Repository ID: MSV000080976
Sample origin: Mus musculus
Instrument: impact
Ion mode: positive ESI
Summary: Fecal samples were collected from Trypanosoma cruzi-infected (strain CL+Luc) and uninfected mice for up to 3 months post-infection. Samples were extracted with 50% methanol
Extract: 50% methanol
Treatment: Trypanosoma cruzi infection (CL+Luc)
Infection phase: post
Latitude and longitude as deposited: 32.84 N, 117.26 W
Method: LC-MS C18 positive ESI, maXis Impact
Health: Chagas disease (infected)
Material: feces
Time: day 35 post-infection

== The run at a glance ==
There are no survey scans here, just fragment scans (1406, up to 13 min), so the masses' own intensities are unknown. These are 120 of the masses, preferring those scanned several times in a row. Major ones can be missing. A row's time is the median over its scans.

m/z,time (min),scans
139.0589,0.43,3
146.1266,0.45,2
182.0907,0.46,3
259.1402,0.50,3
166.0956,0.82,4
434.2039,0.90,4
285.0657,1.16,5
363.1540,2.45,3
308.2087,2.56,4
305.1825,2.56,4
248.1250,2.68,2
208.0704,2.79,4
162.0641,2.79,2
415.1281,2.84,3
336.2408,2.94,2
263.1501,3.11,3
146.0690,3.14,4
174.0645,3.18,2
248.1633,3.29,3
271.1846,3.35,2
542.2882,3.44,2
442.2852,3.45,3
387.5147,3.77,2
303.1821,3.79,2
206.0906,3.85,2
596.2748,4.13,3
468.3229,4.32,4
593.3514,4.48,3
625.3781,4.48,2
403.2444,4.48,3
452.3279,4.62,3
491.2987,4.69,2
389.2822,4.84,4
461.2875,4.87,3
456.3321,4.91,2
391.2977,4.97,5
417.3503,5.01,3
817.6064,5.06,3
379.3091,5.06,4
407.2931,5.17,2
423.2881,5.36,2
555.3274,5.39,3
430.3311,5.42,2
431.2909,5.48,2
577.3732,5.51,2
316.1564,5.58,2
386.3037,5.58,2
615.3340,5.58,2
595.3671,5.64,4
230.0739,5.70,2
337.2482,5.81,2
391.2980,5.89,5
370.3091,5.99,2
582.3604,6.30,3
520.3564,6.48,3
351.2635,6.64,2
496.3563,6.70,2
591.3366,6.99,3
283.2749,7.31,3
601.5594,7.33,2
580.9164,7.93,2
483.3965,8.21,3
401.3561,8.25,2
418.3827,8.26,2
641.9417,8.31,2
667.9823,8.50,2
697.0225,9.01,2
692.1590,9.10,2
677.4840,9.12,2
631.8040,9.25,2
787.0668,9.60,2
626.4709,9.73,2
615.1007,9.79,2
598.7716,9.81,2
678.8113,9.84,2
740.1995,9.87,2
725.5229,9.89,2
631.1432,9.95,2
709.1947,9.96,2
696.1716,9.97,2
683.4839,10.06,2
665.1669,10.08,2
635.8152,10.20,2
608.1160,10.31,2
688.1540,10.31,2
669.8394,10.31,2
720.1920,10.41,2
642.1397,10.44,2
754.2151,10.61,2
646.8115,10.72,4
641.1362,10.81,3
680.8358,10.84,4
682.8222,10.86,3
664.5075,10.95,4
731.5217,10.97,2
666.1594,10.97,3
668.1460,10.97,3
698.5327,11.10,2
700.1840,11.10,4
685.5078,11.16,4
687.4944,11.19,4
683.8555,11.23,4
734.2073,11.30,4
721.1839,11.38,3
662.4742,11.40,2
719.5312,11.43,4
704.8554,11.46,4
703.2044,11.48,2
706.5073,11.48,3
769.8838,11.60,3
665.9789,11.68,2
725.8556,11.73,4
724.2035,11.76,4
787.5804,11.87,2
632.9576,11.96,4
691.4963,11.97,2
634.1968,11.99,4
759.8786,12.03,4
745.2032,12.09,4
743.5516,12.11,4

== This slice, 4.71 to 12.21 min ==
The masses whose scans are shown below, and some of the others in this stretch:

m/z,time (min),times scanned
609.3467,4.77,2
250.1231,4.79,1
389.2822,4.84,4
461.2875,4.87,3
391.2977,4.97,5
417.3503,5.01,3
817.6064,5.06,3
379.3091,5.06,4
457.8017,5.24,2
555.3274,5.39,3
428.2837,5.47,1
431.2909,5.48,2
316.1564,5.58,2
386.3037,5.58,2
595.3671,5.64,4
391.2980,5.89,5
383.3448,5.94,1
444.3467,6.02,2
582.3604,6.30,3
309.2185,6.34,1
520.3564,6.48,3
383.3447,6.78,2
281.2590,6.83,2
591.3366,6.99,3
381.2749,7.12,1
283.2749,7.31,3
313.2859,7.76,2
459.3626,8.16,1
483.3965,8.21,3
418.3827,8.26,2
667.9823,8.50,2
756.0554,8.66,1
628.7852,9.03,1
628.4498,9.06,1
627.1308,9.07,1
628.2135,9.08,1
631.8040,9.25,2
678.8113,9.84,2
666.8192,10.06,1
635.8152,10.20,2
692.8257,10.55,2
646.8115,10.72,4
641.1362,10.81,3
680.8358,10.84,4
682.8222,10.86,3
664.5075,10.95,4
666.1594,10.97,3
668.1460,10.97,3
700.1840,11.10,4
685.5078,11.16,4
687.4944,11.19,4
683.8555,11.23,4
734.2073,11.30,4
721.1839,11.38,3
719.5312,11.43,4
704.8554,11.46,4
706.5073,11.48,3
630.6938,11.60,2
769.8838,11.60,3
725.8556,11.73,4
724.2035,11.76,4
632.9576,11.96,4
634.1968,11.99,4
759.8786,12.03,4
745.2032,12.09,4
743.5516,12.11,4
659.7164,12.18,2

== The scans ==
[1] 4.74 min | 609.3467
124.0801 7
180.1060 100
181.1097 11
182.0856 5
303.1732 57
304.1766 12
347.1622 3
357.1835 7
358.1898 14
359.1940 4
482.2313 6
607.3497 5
Tentative composition C40H46N2NaO2+. Another ion of the same compound would help confirm this. Much of the strong signal is not assigned to this ion.

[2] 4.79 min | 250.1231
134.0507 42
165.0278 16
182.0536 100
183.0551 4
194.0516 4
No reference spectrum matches. Candidate ion formulas, none certain: C9H20N3O3S+, score 0.12.

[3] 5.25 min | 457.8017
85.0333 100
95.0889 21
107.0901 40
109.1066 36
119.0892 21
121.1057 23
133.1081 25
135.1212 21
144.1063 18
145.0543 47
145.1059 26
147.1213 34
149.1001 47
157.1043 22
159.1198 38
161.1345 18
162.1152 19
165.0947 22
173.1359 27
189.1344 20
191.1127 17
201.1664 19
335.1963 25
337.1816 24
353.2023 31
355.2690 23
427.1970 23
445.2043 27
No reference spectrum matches. No confident formula. By mass alone: 161.1345 C12H17+.

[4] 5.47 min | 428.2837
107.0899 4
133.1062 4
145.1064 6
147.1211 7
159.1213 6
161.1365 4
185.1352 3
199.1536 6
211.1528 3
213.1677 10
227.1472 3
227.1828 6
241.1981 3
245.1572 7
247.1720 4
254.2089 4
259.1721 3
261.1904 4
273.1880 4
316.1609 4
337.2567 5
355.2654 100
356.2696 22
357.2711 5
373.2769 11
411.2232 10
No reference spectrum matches. Candidate ion formulas, none certain: C23H42NO4S+, score 0.30.

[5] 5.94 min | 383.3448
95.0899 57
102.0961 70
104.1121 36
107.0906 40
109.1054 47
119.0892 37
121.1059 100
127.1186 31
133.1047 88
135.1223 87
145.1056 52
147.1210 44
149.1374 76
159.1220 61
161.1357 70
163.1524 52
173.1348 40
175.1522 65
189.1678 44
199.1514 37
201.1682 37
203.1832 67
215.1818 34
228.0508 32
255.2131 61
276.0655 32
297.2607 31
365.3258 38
Tentative composition C26H43N2+. This spectrum alone may not be enough to confirm it. Much of the strong signal is not assigned to this ion.

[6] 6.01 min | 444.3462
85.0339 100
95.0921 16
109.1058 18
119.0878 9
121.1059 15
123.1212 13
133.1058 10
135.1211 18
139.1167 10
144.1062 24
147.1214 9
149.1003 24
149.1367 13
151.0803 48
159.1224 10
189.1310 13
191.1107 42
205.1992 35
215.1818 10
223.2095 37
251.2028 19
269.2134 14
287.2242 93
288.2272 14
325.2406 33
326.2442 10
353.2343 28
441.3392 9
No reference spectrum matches. No confident formula.

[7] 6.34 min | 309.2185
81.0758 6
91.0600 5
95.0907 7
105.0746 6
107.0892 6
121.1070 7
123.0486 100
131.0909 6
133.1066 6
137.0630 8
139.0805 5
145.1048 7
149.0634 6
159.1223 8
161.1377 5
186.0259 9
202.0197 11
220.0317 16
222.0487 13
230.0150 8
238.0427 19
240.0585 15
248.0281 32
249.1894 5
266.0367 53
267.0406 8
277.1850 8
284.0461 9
Likely calcium adduct ion: CaC11H33N4O3+.

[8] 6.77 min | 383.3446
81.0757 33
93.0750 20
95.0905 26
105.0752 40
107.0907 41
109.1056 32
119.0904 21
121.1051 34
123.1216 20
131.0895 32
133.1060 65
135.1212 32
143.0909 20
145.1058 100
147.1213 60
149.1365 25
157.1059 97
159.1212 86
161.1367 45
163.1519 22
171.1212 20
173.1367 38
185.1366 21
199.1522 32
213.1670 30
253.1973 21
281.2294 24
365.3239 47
Tentative composition C26H43N2+. This spectrum alone may not be enough to confirm it. Much of the strong signal is not assigned to this ion.

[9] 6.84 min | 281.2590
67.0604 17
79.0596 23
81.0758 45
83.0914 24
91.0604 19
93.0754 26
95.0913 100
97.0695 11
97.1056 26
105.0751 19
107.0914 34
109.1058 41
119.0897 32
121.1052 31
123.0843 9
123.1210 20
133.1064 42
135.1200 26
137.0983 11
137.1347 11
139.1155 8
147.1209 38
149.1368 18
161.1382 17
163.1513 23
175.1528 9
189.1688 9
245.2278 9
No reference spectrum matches. No confident formula. By mass alone: 137.1347 C10H17+, 137.0983 C9H13O+.

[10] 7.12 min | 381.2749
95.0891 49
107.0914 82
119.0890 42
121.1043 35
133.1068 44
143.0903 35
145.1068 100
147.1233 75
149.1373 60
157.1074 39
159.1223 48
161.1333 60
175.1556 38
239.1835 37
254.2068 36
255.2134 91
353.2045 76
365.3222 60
Tentative composition C24H38NaO2+. Another ion of the same compound would help confirm this.

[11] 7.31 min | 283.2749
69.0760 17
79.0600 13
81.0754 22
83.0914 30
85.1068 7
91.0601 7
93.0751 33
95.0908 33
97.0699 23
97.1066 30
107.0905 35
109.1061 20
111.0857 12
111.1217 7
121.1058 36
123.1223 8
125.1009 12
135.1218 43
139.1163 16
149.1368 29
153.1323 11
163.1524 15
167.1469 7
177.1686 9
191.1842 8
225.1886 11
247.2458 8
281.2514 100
Tentative composition C17H35N2O+. This spectrum alone may not be enough to confirm it. Much of the strong signal is not assigned to this ion.

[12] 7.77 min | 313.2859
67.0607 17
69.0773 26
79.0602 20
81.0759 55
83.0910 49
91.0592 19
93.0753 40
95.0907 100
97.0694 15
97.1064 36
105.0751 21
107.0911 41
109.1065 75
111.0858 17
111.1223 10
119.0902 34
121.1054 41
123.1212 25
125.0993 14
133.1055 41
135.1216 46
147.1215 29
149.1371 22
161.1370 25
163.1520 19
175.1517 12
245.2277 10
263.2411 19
Tentative composition C18H37N2O2+. A better scan would help confirm this. Much of the strong signal is not assigned to this ion.

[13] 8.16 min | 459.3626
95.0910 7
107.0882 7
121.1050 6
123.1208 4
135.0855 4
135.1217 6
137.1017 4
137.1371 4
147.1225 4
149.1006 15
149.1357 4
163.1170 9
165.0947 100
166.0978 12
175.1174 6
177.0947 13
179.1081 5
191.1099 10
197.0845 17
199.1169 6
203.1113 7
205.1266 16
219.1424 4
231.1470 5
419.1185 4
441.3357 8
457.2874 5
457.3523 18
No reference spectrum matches. Candidate ion formulas, none certain: C25H51N2O3S+, score 0.17.

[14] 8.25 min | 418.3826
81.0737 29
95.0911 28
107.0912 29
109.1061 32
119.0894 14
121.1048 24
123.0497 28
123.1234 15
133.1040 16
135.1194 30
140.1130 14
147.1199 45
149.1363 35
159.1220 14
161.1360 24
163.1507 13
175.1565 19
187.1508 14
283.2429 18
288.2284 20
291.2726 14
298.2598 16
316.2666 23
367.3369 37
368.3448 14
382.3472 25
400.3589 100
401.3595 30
Assigned ions: 316.2666 C21H34NO+, 291.2726 C20H35O+, 187.1508 C14H19+. Tentative composition C26H48N3O+.

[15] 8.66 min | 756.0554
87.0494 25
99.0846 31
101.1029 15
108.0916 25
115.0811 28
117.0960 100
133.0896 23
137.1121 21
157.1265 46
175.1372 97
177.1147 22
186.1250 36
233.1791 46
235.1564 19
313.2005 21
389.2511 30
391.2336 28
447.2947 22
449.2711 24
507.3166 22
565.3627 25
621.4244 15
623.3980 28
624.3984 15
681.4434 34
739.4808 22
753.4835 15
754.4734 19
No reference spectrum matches. No confident formula.

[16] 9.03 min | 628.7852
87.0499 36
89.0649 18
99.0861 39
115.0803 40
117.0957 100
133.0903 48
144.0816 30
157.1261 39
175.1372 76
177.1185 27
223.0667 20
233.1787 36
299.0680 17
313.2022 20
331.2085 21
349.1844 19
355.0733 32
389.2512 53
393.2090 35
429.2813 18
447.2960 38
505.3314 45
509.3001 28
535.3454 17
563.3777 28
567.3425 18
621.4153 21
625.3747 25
Likely siloxane background ion. A better scan would help confirm this.

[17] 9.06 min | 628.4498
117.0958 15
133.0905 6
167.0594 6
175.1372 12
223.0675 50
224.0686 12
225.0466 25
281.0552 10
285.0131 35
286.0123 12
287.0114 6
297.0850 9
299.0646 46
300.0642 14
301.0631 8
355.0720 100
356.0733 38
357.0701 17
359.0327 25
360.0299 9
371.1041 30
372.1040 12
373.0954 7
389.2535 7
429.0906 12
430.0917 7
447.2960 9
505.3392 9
Likely siloxane background ion.

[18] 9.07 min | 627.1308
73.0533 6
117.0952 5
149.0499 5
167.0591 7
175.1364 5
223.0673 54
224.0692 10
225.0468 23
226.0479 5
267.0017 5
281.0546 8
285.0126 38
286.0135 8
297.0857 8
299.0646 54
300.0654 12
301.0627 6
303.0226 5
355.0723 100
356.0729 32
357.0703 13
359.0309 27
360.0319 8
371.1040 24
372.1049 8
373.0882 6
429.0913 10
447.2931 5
Likely siloxane background ion.

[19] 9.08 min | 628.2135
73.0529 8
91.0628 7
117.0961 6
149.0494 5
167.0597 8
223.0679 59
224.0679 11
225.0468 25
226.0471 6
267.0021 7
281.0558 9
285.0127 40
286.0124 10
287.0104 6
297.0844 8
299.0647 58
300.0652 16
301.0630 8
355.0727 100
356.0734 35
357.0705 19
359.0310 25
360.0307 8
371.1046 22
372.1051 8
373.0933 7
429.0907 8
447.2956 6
Likely siloxane background ion.

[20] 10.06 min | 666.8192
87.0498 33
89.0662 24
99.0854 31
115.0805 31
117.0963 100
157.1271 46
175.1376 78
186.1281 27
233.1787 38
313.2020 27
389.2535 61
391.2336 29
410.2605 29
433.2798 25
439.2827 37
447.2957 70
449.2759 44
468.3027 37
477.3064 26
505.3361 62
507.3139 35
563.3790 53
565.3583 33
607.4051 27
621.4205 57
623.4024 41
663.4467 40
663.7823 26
Likely inorganic or metal-containing ion. A better scan would help confirm this.

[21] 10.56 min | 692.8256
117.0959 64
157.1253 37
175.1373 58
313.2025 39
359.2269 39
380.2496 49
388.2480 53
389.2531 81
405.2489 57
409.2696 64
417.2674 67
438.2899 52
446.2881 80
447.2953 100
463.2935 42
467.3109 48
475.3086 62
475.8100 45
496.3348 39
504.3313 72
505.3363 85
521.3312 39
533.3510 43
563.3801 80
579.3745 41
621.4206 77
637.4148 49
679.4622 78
Likely inorganic or metal-containing ion. A better scan would help confirm this.

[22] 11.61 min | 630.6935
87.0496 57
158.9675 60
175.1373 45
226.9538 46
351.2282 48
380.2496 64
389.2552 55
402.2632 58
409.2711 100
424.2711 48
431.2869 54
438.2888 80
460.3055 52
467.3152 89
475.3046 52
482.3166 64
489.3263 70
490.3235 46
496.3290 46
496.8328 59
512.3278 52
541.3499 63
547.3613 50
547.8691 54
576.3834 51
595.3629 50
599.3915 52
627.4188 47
Likely inorganic or metal-containing ion. A better scan would help confirm this.

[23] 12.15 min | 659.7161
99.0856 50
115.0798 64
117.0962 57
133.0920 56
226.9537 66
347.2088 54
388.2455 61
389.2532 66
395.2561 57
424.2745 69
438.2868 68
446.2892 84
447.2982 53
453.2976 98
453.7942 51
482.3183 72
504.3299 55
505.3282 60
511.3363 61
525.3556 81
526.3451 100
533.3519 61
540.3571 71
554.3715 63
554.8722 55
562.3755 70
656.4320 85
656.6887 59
Likely inorganic or metal-containing ion. A better scan would help confirm this.

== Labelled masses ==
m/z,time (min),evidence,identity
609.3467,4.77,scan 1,tentatively C40H46N2NaO2+ (the spectrum may be mixed)
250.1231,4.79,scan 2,unknown
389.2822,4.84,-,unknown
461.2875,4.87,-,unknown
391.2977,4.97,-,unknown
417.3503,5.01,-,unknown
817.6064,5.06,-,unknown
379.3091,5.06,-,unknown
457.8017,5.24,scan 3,unknown
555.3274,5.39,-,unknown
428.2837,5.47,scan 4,unknown
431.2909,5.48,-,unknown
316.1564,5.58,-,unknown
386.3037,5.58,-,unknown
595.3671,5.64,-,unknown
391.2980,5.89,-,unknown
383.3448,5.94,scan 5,tentatively C26H43N2+ (the spectrum may be mixed)
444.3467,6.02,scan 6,unknown
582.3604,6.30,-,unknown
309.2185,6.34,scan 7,probably a calcium adduct ion
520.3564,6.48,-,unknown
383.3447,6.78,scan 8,tentatively C26H43N2+ (the spectrum may be mixed)
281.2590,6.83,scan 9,unknown
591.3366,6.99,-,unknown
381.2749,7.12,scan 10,tentatively C24H38NaO2+
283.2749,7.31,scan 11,tentatively C17H35N2O+ (the spectrum may be mixed)
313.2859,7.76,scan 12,tentatively C18H37N2O2+ (the spectrum may be mixed)
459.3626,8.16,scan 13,unknown
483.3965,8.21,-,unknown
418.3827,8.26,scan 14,tentatively C26H48N3O+
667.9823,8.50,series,"likely an ethoxylated polymer, one of a series with steps of C2H4O"
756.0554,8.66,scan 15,unknown
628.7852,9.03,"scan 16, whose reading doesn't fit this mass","likely an ethoxylated polymer, one of a series with steps of C2H4O"
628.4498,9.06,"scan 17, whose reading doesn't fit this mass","likely an ethoxylated polymer, one of a series with steps of C2H4O"
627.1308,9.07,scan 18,probably a siloxane background ion
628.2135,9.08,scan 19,probably a siloxane background ion
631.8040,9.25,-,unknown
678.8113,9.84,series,"likely an ethoxylated polymer, one of a series with steps of C2H4O"
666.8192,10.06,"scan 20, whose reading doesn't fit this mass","likely an ethoxylated polymer, one of a series with steps of C2H4O"
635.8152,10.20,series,"likely an ethoxylated polymer, one of a series with steps of C2H4O"
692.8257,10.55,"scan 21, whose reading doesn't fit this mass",unknown
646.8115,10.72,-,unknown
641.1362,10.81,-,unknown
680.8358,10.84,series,"likely an ethoxylated polymer, one of a series with steps of C2H4O"
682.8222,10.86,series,"likely an ethoxylated polymer, one of a series with steps of C2H4O"
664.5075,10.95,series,"likely an ethoxylated polymer, one of a series with steps of C2H4O"
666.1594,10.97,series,"likely an ethoxylated polymer, one of a series with steps of C2H4O"
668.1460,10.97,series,"likely an ethoxylated polymer, one of a series with steps of C2H4O"
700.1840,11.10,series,"likely an ethoxylated polymer, one of a series with steps of C2H4O"
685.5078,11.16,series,"likely an ethoxylated polymer, one of a series with steps of C2H4O"
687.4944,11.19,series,"likely an ethoxylated polymer, one of a series with steps of C2H4O"
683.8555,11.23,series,"likely an ethoxylated polymer, one of a series with steps of C2H4O"
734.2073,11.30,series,"likely an ethoxylated polymer, one of a series with steps of C2H4O"
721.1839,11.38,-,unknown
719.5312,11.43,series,"likely an ethoxylated polymer, one of a series with steps of C2H4O"
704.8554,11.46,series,"likely an ethoxylated polymer, one of a series with steps of C2H4O"
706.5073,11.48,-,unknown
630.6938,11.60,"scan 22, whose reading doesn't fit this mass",unknown
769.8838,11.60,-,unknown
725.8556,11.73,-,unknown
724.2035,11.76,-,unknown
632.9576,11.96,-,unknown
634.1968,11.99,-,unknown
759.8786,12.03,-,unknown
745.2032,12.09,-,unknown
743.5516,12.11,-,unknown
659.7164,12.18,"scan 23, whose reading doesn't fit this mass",unknown